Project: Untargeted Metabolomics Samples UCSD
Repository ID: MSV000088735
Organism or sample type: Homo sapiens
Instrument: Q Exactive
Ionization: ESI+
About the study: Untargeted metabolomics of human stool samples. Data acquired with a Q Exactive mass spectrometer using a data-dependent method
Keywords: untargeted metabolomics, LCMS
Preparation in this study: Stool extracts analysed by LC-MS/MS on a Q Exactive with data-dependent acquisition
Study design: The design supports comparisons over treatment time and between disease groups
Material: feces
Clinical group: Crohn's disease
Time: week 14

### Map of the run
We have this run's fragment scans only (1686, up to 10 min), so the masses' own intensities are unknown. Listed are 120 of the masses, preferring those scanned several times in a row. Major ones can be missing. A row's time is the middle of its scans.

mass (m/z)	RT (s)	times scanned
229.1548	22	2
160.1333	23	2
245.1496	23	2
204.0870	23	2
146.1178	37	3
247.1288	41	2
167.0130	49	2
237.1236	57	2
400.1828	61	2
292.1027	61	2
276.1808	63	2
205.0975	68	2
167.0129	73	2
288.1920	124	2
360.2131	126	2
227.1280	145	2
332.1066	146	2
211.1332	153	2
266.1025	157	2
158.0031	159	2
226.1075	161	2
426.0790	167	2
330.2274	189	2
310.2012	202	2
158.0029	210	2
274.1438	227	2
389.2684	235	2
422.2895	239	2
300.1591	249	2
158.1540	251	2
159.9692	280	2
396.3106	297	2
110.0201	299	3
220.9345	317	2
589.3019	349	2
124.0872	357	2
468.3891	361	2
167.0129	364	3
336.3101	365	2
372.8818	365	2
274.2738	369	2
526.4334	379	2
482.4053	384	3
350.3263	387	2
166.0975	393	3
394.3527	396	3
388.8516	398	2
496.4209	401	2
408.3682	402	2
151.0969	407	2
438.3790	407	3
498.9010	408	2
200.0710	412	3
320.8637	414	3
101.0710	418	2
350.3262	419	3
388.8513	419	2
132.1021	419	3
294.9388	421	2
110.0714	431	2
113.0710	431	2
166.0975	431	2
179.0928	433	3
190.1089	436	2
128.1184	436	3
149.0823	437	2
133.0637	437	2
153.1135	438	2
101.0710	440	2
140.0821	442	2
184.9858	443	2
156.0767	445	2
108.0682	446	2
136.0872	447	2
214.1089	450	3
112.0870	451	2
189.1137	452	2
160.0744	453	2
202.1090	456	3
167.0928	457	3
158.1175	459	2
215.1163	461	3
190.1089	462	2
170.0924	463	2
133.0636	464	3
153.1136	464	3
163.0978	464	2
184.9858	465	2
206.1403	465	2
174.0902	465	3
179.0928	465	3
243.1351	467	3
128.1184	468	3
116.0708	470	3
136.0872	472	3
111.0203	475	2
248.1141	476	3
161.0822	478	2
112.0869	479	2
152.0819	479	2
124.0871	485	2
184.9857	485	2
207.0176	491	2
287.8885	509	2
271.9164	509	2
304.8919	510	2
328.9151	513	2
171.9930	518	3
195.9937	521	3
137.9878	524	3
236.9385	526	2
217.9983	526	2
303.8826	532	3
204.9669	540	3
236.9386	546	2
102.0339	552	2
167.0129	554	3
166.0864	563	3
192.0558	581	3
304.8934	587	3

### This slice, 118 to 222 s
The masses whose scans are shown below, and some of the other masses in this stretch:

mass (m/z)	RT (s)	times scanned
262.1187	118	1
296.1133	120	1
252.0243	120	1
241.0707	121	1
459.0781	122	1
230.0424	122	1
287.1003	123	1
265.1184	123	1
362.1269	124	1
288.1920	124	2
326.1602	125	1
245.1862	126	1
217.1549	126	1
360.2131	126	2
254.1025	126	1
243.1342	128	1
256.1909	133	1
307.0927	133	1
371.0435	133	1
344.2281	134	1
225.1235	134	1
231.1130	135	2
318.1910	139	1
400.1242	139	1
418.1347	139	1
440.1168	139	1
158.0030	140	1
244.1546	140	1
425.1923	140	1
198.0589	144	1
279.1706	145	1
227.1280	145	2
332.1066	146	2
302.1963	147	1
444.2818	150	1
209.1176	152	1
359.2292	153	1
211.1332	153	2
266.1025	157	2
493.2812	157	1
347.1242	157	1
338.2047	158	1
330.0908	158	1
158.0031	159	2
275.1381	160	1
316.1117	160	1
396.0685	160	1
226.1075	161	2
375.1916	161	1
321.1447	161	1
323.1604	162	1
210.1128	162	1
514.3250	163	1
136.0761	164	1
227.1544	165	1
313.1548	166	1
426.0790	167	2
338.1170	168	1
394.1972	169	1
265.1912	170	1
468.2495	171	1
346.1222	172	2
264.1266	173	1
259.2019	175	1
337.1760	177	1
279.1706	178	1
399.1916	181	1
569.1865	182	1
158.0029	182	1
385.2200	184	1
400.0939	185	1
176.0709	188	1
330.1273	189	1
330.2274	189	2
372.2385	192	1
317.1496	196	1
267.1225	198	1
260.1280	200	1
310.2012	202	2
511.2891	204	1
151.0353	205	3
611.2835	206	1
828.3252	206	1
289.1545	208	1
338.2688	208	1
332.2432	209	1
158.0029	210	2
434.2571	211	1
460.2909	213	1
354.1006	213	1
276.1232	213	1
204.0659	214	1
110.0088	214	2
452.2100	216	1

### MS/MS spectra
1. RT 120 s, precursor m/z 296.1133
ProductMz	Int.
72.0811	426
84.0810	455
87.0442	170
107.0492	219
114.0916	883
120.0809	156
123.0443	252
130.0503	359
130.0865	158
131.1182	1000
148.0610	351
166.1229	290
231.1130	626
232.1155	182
Tentative composition C14H18NO6+. Another ion of the same compound would help confirm this.
Assigned peaks:
  72.0811: C4H10N+
  84.0810: C5H10N+
  87.0442: C4H7O2+
  107.0492: C7H7O+
  114.0916: C6H12NO+
  120.0809: C8H10N+
  123.0443: C7H7O2+
  130.0503: C5H8NO3+
  130.0865: C6H12NO2+
  148.0610: C5H10NO4+
  166.1229: C10H16NO+

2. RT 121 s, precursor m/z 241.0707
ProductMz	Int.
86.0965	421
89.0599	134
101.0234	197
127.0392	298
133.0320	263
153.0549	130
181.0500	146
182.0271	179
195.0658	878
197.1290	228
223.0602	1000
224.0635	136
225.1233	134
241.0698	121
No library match. No formula scored well. Precursor loses H2O to 223.0602, CH2O2 to 195.0658, C2H4O2 to 181.0500. Fragments with one fitting formula: 153.0549 C8H9O3+, 127.0392 C6H7O3+, 101.0234 C4H5O3+, 89.0599 C4H9O2+.

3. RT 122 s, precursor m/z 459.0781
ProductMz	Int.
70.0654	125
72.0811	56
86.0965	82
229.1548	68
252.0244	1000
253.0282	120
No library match. No formula scored well. Fragments with one fitting formula: 86.0965 C5H12N+, 72.0811 C4H10N+, 70.0654 C4H8N+.

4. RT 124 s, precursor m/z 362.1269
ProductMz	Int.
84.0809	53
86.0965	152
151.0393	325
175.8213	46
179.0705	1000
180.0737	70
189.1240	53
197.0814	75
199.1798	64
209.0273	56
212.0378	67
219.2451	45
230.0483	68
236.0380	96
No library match. No formula scored well. Fragments with one fitting formula: 86.0965 C5H12N+, 84.0809 C5H10N+. Commonly read as 86.0965 (leucine or isoleucine immonium), though other structures fit.

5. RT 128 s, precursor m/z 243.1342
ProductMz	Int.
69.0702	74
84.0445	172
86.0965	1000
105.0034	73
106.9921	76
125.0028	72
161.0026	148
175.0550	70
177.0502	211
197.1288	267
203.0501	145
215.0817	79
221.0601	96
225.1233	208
Likely formula C11H18N2O4 ([M+H]+, ion C11H19N2O4+). Class: Carboxylic acids and derivatives.
Assigned peaks:
  69.0702: C5H9+
  84.0445: C4H6NO+
  86.0965: C5H12N+
  197.1288: C10H17N2O2+ loss of CH2O2
  225.1233: C11H17N2O3+ loss of H2O

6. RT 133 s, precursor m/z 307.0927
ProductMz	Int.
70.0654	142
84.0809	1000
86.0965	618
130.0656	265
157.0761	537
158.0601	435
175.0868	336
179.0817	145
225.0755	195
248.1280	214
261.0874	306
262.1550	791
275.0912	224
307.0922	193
Tentative composition C14H15N2O6+.
Candidates for C14H14N2O6 [M+H]+, with the chance of each:
  O=C(O)C(Cc1c[nH]c2ccccc12)NC(=O)C(O)C(=O)O (in silico), p=0.12
  none of these, p=0.88
Assigned peaks:
  70.0654: C4H8N+
  84.0809: C5H10N+
  130.0656: C9H8N+
  157.0761: C10H9N2+
  158.0601: C10H8NO+
  175.0868: C10H11N2O+
  179.0817: C9H11N2O2+
  225.0755: C11H13O5+ loss of C3H2N2O
  261.0874: C13H13N2O4+ loss of CH2O2
  307.0922: precursor

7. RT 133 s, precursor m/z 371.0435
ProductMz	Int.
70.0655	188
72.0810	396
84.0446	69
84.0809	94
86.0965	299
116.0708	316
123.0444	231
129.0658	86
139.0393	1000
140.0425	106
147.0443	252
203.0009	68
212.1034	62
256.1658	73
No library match. No formula scored well. Fragments with one fitting formula: 139.0393 C7H7O3+, 129.0658 C5H9N2O2+, 123.0444 C7H7O2+, 116.0708 C5H10NO2+, 86.0965 C5H12N+, 84.0809 C5H10N+, 84.0446 C4H6NO+, 72.0810 C4H10N+, 70.0655 C4H8N+. Commonly read as 86.0965 (leucine or isoleucine immonium), 70.0655 (proline immonium), though other structures fit.

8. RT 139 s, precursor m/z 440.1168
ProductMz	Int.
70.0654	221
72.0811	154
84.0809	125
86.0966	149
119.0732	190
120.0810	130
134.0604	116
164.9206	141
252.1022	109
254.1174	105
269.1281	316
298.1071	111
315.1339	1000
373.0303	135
The ion is C17H23NNaO11+. Another ion of the same compound would help confirm this.

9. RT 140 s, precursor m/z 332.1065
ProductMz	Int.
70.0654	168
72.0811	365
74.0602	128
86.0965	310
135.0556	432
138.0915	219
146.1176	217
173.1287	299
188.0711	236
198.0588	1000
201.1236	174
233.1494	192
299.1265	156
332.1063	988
Likely formula C16H17N3O3S ([M+H]+, ion C16H18N3O3S+). Class: Benzimidazoles. This scan alone may not settle the call.
Candidates for C16H17N3O3S [M+H]+, with the chance of each:
  COc1ccc2nc(SCc3[nH]cc(C)c(=O)c3CO)[nH]c2c1 (in silico), p=0.13
  COc1ccc2nc(S(=O)Cc3[nH]cc(C)c(=O)c3C)[nH]c2c1, p=0.04
  none of these, p=0.83
Assigned peaks:
  70.0654: C4H8N+
  72.0811: C4H10N+
  74.0602: C3H8NO+
  86.0965: C5H12N+
  135.0556: C7H7N2O+
  138.0915: C8H12NO+
  188.0711: C11H10NO2+
  198.0588: C9H12NO2S+
  299.1265: C16H17N3O3+•
  332.1063: precursor

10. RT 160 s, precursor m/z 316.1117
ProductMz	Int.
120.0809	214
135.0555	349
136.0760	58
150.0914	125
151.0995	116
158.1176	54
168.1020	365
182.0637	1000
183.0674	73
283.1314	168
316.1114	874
The ion is C16H18N3O2S+. Class: Benzimidazoles.
Assigned peaks:
  120.0809: C8H10N+
  135.0555: C7H7N2O+
  136.0760: C8H10NO+
  150.0914: C9H12NO+
  151.0995: C9H13NO+•
  168.1020: C9H14NO2+
  182.0637: C9H12NOS+
  283.1314: C16H17N3O2+•
  316.1114: precursor

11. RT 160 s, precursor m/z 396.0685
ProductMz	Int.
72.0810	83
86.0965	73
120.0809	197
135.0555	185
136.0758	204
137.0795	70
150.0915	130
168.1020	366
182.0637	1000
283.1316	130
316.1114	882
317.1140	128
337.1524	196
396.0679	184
Likely formula C16H17N3O5S2 ([M+H]+, ion C16H18N3O5S2+).
Candidates for C16H17N3O5S2 [M+H]+, with the chance of each:
  COc1c(C)cnc(CSc2nc3ccc(OS(=O)(=O)O)cc3[nH]2)c1C (in silico), p=0.22
  none of these, p=0.78
Assigned peaks:
  72.0810: C4H10N+
  86.0965: C5H12N+
  120.0809: C8H10N+
  135.0555: C7H7N2O+
  136.0758: C8H10NO+
  150.0915: C9H12NO+
  168.1020: C9H14NO2+
  182.0637: C9H12NOS+
  283.1316: C16H17N3O2+•
  316.1114: C16H18N3O2S+ loss of SO3
  396.0679: precursor

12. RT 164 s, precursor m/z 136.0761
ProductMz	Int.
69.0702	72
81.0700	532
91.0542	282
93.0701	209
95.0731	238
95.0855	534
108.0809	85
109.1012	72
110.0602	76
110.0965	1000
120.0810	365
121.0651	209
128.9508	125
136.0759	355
The ion is C8H10NO+. This scan alone may not settle the call.

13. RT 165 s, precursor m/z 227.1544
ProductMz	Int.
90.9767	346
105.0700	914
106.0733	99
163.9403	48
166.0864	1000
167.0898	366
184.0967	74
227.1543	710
Tentative composition C15H19N2+. The call may need more than this one scan. Much of the strong signal is not assigned to this ion.

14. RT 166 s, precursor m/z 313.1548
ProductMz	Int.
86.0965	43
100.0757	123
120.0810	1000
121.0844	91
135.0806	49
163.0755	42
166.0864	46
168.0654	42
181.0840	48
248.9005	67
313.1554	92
Phe-Phe, NC(Cc1ccccc1)C(=O)NC(Cc1ccccc1)C(=O)O or a close isomer (C18H20N2O3, [M+H]+).
Assigned peaks:
  86.0965: C5H12N+
  100.0757: C5H10NO+
  120.0810: C8H10N+
  135.0806: C9H11O+
  163.0755: C10H11O2+
  166.0864: C9H12NO2+
  168.0654: C8H10NO3+
  313.1554: precursor

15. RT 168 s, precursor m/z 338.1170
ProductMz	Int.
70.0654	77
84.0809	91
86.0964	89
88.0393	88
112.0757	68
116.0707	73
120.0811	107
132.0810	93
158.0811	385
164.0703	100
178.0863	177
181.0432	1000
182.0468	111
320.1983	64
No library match. Candidate ion formulas, none certain: C15H20N3O4S+ 0.71. If right, neutral C15H19N3O4S, [M+H]+. Assuming C15H20N3O4S+: fragment formulas: 181.0432 C8H9N2OS+, 178.0863 C10H12NO2+, 164.0703 C9H10NO2+, 158.0811 C7H12NO3+, 132.0810 C9H10N+, 120.0811 C8H10N+, 116.0707 C5H10NO2+, 112.0757 C6H10NO+, 88.0393 C3H6NO2+, 86.0964 C5H12N+, 84.0809 C5H10N+, 70.0654 C4H8N+.

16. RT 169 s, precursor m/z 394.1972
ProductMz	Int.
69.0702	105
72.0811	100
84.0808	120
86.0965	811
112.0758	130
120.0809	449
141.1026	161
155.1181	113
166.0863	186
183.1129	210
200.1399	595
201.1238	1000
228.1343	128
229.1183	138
Likely formula C19H27N3O6 ([M+H]+, ion C19H28N3O6+).
Candidates for C19H27N3O6 [M+H]+, with the chance of each:
  Asp-Ile-Phe, CCC(C)C(NC(=O)C(N)CC(=O)O)C(=O)NC(Cc1ccccc1)C(=O)O, p=0.52
  Asp-Leu-Phe, CC(C)CC(NC(=O)C(N)CC(=O)O)C(=O)NC(Cc1ccccc1)C(=O)O, p=0.07
  none of these, p=0.41
Assigned peaks:
  69.0702: C5H9+
  72.0811: C4H10N+
  84.0808: C5H10N+
  86.0965: C5H12N+
  112.0758: C6H10NO+
  120.0809: C8H10N+
  141.1026: C7H13N2O+
  155.1181: C8H15N2O+
  166.0863: C9H12NO2+
  183.1129: C9H15N2O2+
  200.1399: C9H18N3O2+
  201.1238: C9H17N2O3+
  228.1343: C10H18N3O3+
  229.1183: C10H17N2O4+

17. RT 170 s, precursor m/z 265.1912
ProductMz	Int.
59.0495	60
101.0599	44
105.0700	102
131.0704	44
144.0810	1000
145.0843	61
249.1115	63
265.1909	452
The ion is C15H25N2O2+.
Assigned peaks:
  59.0495: C3H7O+
  101.0599: C5H9O2+
  105.0700: C8H9+
  144.0810: C10H10N+
  265.1909: precursor

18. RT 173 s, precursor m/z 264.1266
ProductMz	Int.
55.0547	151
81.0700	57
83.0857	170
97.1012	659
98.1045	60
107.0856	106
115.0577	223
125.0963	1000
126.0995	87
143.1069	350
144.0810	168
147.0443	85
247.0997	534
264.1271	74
Likely formula C11H21NO4S ([M+H]+, ion C11H22NO4S+).
Candidates for C11H21NO4S [M+H]+, with the chance of each:
  CCCCCC(CC(=O)O)SCC(N)C(=O)O (in silico), p=0.15
  none of these, p=0.85
Assigned peaks:
  55.0547: C4H7+
  81.0700: C6H9+
  83.0857: C6H11+
  97.1012: C7H13+
  107.0856: C8H11+
  115.0577: C6H11S+
  125.0963: C8H13O+
  143.1069: C8H15O2+
  144.0810: C10H10N+
  247.0997: C11H19O4S+ loss of NH3
  264.1271: precursor

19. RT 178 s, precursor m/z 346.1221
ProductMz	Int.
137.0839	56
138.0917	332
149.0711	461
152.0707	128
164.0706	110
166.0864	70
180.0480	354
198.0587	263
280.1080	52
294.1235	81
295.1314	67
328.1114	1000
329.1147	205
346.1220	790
The ion is C17H20N3O3S+. Class: Benzimidazoles.
Assigned peaks:
  138.0917: C8H12NO+
  149.0711: C8H9N2O+
  152.0707: C8H10NO2+
  164.0706: C9H10NO2+
  166.0864: C9H12NO2+
  180.0480: C9H10NOS+
  198.0587: C9H12NO2S+
  280.1080: C16H14N3O2+
  294.1235: C17H16N3O2+
  328.1114: C17H18N3O2S+ loss of H2O
  346.1220: precursor

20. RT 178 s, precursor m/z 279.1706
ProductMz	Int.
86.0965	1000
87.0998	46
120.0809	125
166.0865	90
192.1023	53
[M+H]+ of H-Leu-Phe-OH (C15H22N2O3); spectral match. CC(C)CC(N)C(=O)NC(Cc1ccccc1)C(=O)O No standard was run, so an isomer is possible. Belongs to Organic acids and derivatives > Carboxylic acids and derivatives.
Assigned peaks:
  86.0965: C5H12N+
  120.0809: C8H10N+
  166.0865: C9H12NO2+

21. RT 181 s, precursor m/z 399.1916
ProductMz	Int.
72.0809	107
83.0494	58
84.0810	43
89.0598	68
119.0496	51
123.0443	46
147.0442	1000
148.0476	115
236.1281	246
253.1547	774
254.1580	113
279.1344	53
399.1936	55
Likely formula C22H26N2O5 ([M+H]+, ion C22H27N2O5+). Class: Cinnamic acids and derivatives.
Candidates for C22H26N2O5 [M+H]+, with the chance of each:
  O=C(C=Cc1ccc(O)cc1)NCCCCNC(=O)CCc1ccc(O)c(O)c1 (in silico), p=0.17
  none of these, p=0.83
Assigned peaks:
  72.0809: C4H10N+
  83.0494: C5H7O+
  84.0810: C5H10N+
  119.0496: C8H7O+
  123.0443: C7H7O2+
  147.0442: C9H7O2+
  236.1281: C13H18NO3+
  253.1547: C13H21N2O3+
  279.1344: C14H19N2O4+
  399.1936: precursor

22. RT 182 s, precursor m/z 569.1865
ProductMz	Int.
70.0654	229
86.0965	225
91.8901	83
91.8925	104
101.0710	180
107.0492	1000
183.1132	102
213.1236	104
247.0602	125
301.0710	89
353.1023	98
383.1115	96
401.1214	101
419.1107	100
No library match. No formula scored well. Fragments with one fitting formula: 107.0492 C7H7O+, 101.0710 C4H9N2O+, 86.0965 C5H12N+, 70.0654 C4H8N+. Commonly read as 86.0965 (leucine or isoleucine immonium), 70.0654 (proline immonium), though other structures fit.

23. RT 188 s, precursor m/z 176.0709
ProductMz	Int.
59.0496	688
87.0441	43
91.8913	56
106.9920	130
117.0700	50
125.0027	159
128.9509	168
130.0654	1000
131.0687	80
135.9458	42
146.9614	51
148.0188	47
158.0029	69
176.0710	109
Likely Indole-3-acetic acid, O=C(O)Cc1c[nH]c2ccccc12 (C10H9NO2, [M+H]+).

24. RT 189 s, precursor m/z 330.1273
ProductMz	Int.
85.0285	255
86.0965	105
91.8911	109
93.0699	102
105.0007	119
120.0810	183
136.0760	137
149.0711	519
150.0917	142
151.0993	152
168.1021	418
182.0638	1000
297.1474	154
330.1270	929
Formula C17H19N3O2S, ion [M+H]+. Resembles Ufiprazole (COc1ccc2nc(SCc3ncc(C)c(OC)c3C)[nH]c2c1) but not peak for peak; possibly an isomer.
Assigned peaks:
  120.0810: C8H10N+
  136.0760: C8H10NO+
  149.0711: C8H9N2O+
  150.0917: C9H12NO+
  151.0993: C9H13NO+•
  168.1021: C9H14NO2+
  182.0638: C9H12NOS+
  297.1474: C17H19N3O2+•
  330.1270: precursor

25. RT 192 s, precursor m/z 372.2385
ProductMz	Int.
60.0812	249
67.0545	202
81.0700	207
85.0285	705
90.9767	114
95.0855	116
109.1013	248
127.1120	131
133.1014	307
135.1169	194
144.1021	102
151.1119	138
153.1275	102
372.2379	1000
[M+H]+ of CAR 12:2;O2, C19H33NO6 (rule-based lipid annotation). Only the carbons, unsaturation and extra oxygens of the chain are known.
Assigned peaks:
  60.0812: C3H10N+
  67.0545: C5H7+
  81.0700: C6H9+
  85.0285: C4H5O2+
  95.0855: C7H11+
  109.1013: C8H13+
  127.1120: C8H15O+
  133.1014: C10H13+
  135.1169: C10H15+
  144.1021: C7H14NO2+
  151.1119: C10H15O+
  153.1275: C10H17O+
  372.2379: precursor

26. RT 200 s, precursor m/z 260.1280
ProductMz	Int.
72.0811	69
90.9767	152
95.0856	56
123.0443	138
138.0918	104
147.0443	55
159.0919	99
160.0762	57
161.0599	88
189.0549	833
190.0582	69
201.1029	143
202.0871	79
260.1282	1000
Likely formula C15H17NO3 ([M+H]+, ion C15H18NO3+).
Candidates for C15H17NO3 [M+H]+, with the chance of each:
  O=C(C=CC=Cc1ccc(O)c(O)c1)N1CCCC1 (in silico), p=0.17
  none of these, p=0.83
Assigned peaks:
  72.0811: C4H10N+
  95.0856: C7H11+
  123.0443: C7H7O2+
  138.0918: C8H12NO+
  147.0443: C9H7O2+
  160.0762: C10H10NO+
  161.0599: C10H9O2+ loss of C5H9NO
  189.0549: C11H9O3+ loss of C4H9N
  202.0871: C12H12NO2+ loss of C3H6O
  260.1282: precursor

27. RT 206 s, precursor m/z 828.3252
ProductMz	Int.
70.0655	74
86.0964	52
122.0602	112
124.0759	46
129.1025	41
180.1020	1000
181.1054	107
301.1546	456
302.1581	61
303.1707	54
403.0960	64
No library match. No formula scored well. Fragments with one fitting formula: 122.0602 C7H8NO+, 86.0964 C5H12N+, 70.0655 C4H8N+.

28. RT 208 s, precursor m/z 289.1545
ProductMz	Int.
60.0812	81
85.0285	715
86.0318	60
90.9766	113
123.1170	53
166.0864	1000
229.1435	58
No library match. Candidate ion formulas, none certain: C16H21N2O3+ 0.88. If right, neutral C16H20N2O3, [M+H]+. Assuming C16H21N2O3+: fragments: 166.0864 C9H12NO2+, 123.1170 C9H15+, 85.0285 C4H5O2+, 60.0812 C3H10N+.

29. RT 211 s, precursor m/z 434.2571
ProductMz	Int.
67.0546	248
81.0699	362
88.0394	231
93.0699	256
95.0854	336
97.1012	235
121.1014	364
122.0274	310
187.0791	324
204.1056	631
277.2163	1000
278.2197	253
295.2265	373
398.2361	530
Likely formula C21H39NO6S ([M+H]+, ion C21H40NO6S+).
Assigned peaks:
  67.0546: C5H7+
  81.0699: C6H9+
  88.0394: C3H6NO2+
  93.0699: C7H9+
  95.0854: C7H11+
  97.1012: C7H13+
  121.1014: C9H13+
  122.0274: C3H8NO2S+
  187.0791: C9H15O2S+
  204.1056: C9H18NO2S+
  277.2163: C18H29O2+
  295.2265: C18H31O3+
  398.2361: C21H36NO4S+ loss of 2 H2O

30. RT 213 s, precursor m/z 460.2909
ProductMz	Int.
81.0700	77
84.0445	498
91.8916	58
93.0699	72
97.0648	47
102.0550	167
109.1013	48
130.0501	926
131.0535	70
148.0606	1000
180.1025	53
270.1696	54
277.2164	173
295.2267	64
Likely formula C23H41NO8 ([M+H]+, ion C23H42NO8+). Class: Carboxylic acids and derivatives.
Assigned peaks:
  81.0700: C6H9+
  84.0445: C4H6NO+
  93.0699: C7H9+
  97.0648: C6H9O+
  102.0550: C4H8NO2+
  109.1013: C8H13+
  130.0501: C5H8NO3+
  148.0606: C5H10NO4+
  180.1025: C10H14NO2+
  270.1696: C14H24NO4+
  277.2164: C18H29O2+
  295.2267: C18H31O3+

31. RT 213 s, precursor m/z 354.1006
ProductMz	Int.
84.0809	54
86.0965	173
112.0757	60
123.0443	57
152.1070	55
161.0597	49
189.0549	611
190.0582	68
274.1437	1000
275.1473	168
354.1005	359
Likely formula C16H19NO6S ([M+H]+, ion C16H20NO6S+).
Candidates for C16H19NO6S [M+H]+, with the chance of each:
  O=C(C=CC=Cc1ccc(O)c(OS(=O)(=O)O)c1)N1CCCCC1 (in silico), p=0.08
  O=C(C=CC=Cc1ccc(OS(=O)(=O)O)c(O)c1)N1CCCCC1 (in silico), p=0.07
  none of these, p=0.85
Assigned peaks:
  84.0809: C5H10N+
  86.0965: C5H12N+
  112.0757: C6H10NO+
  123.0443: C7H7O2+
  152.1070: C9H14NO+
  161.0597: C10H9O2+
  189.0549: C11H9O3+
  274.1437: C16H20NO3+ loss of SO3
  354.1005: precursor

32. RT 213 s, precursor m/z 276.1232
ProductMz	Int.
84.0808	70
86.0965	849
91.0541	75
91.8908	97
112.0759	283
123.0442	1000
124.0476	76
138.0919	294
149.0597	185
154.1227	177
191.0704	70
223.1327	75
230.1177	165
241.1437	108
The ion is C15H18NO4+.
Assigned peaks:
  84.0808: C5H10N+
  86.0965: C5H12N+
  91.0541: C7H7+
  112.0759: C6H10NO+
  123.0442: C7H7O2+
  138.0919: C8H12NO+
  149.0597: C9H9O2+
  191.0704: C11H11O3+ loss of C4H7NO
  230.1177: C14H16NO2+ loss of CH2O2

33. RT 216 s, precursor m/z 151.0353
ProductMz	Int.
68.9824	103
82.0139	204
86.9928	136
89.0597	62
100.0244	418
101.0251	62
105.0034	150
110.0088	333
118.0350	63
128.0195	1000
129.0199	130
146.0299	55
Likely magnesium adduct ion: MgC5H7N2O2+.

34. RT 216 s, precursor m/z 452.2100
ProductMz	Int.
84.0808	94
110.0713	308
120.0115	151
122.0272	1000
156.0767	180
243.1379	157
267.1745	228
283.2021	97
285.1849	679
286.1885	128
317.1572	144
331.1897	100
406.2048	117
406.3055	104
Likely formula C23H33NO6S ([M+H]+, ion C23H34NO6S+).
Assigned peaks:
  84.0808: C5H10N+
  120.0115: C3H6NO2S+
  122.0272: C3H8NO2S+
  243.1379: C16H19O2+
  267.1745: C19H23O+
  285.1849: C19H25O2+
  317.1572: C19H25O2S+
  331.1897: C20H27O4+
  406.2048: C22H32NO4S+ loss of CH2O2

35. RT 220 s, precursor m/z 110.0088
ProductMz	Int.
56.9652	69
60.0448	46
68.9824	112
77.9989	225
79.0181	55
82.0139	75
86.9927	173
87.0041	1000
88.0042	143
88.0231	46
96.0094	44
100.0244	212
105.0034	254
Likely magnesium adduct ion: MgC3H4NO2+.

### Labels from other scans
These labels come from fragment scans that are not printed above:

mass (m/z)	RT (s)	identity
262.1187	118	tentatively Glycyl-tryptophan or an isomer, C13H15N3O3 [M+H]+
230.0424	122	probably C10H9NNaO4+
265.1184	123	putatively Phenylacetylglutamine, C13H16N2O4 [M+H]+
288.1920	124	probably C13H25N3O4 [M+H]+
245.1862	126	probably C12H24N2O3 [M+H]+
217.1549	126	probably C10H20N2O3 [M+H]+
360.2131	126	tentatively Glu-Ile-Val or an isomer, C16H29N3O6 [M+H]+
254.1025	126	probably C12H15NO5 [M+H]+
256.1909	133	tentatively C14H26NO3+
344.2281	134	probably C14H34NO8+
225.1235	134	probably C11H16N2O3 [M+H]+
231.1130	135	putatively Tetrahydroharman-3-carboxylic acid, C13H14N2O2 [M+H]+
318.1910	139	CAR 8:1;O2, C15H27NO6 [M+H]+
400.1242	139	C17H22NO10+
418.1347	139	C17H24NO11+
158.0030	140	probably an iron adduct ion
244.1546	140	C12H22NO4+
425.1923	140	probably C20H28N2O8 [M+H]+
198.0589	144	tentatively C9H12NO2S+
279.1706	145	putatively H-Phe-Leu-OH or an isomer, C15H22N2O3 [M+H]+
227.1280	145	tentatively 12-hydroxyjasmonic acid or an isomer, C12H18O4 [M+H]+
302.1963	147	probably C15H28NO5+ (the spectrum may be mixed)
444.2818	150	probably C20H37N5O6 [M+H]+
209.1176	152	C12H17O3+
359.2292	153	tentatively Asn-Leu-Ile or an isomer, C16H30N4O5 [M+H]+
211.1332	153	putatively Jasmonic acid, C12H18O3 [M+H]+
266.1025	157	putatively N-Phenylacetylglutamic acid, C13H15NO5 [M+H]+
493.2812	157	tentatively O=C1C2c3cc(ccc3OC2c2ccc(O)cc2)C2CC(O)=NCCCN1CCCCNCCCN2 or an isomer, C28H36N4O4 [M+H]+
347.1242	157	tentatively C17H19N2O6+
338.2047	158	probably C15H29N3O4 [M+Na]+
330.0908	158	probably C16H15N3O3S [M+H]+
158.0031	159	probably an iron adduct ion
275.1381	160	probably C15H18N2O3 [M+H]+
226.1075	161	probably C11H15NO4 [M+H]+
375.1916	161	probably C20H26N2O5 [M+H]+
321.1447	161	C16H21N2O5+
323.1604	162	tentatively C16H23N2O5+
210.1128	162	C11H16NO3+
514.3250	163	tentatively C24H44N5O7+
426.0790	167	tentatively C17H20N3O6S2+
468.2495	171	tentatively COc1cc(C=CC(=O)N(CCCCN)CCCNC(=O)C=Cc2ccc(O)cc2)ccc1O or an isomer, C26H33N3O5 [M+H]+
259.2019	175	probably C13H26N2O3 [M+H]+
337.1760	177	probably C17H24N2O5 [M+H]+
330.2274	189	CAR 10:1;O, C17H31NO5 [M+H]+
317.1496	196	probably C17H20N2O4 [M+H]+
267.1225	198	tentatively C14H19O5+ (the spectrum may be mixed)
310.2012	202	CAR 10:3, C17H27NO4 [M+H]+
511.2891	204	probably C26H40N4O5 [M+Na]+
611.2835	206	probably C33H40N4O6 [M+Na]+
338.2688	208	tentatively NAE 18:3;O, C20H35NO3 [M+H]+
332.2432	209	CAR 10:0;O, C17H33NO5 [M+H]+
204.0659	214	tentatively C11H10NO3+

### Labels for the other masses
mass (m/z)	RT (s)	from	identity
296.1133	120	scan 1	tentatively C14H18NO6+
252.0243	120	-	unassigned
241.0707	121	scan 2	unassigned
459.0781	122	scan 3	unassigned
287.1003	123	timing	probably [M+Na]+ of the molecule that gives 265.1184 (putatively Phenylacetylglutamine)
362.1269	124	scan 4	unassigned
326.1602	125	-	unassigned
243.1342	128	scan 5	probably C11H18N2O4 [M+H]+
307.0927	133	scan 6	tentatively C14H15N2O6+
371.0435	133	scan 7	unassigned
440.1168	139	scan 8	probably C17H23NNaO11+
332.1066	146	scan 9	probably C16H17N3O3S [M+H]+
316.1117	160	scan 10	C16H18N3O2S+
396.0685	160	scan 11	probably C16H17N3O5S2 [M+H]+
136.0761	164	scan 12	probably C8H10NO+
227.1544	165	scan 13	tentatively C15H19N2+ (the spectrum may be mixed)
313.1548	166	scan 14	Phe-Phe or an isomer, C18H20N2O3 [M+H]+
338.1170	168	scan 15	unassigned
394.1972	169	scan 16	probably C19H27N3O6 [M+H]+
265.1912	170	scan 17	C15H25N2O2+
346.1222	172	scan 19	C17H20N3O3S+
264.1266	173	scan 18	probably C11H21NO4S [M+H]+
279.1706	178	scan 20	putatively H-Leu-Phe-OH or an isomer, C15H22N2O3 [M+H]+
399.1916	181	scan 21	probably C22H26N2O5 [M+H]+
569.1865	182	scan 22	unassigned
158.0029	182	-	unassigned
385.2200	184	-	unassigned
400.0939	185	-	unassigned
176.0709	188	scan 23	likely Indole-3-acetic acid, C10H9NO2 [M+H]+
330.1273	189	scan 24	tentatively Ufiprazole or an isomer, C17H19N3O2S [M+H]+
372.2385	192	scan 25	CAR 12:2;O2, C19H33NO6 [M+H]+
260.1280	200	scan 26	probably C15H17NO3 [M+H]+
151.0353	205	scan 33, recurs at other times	probably a magnesium adduct ion (perhaps background, or a peak's tail)
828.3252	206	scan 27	unassigned
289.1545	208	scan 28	unassigned
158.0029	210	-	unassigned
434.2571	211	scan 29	probably C21H39NO6S [M+H]+
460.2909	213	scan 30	probably C23H41NO8 [M+H]+
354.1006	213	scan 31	probably C16H19NO6S [M+H]+
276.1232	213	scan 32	C15H18NO4+
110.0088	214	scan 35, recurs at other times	probably a magnesium adduct ion (perhaps background, or a peak's tail)
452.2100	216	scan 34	probably C23H33NO6S [M+H]+

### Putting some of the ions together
- At 123 s, 2 masses probably come from one molecule, putatively Phenylacetylglutamine (C13H16N2O4): 265.1184 [M+H]+ and 287.1003 [M+Na]+.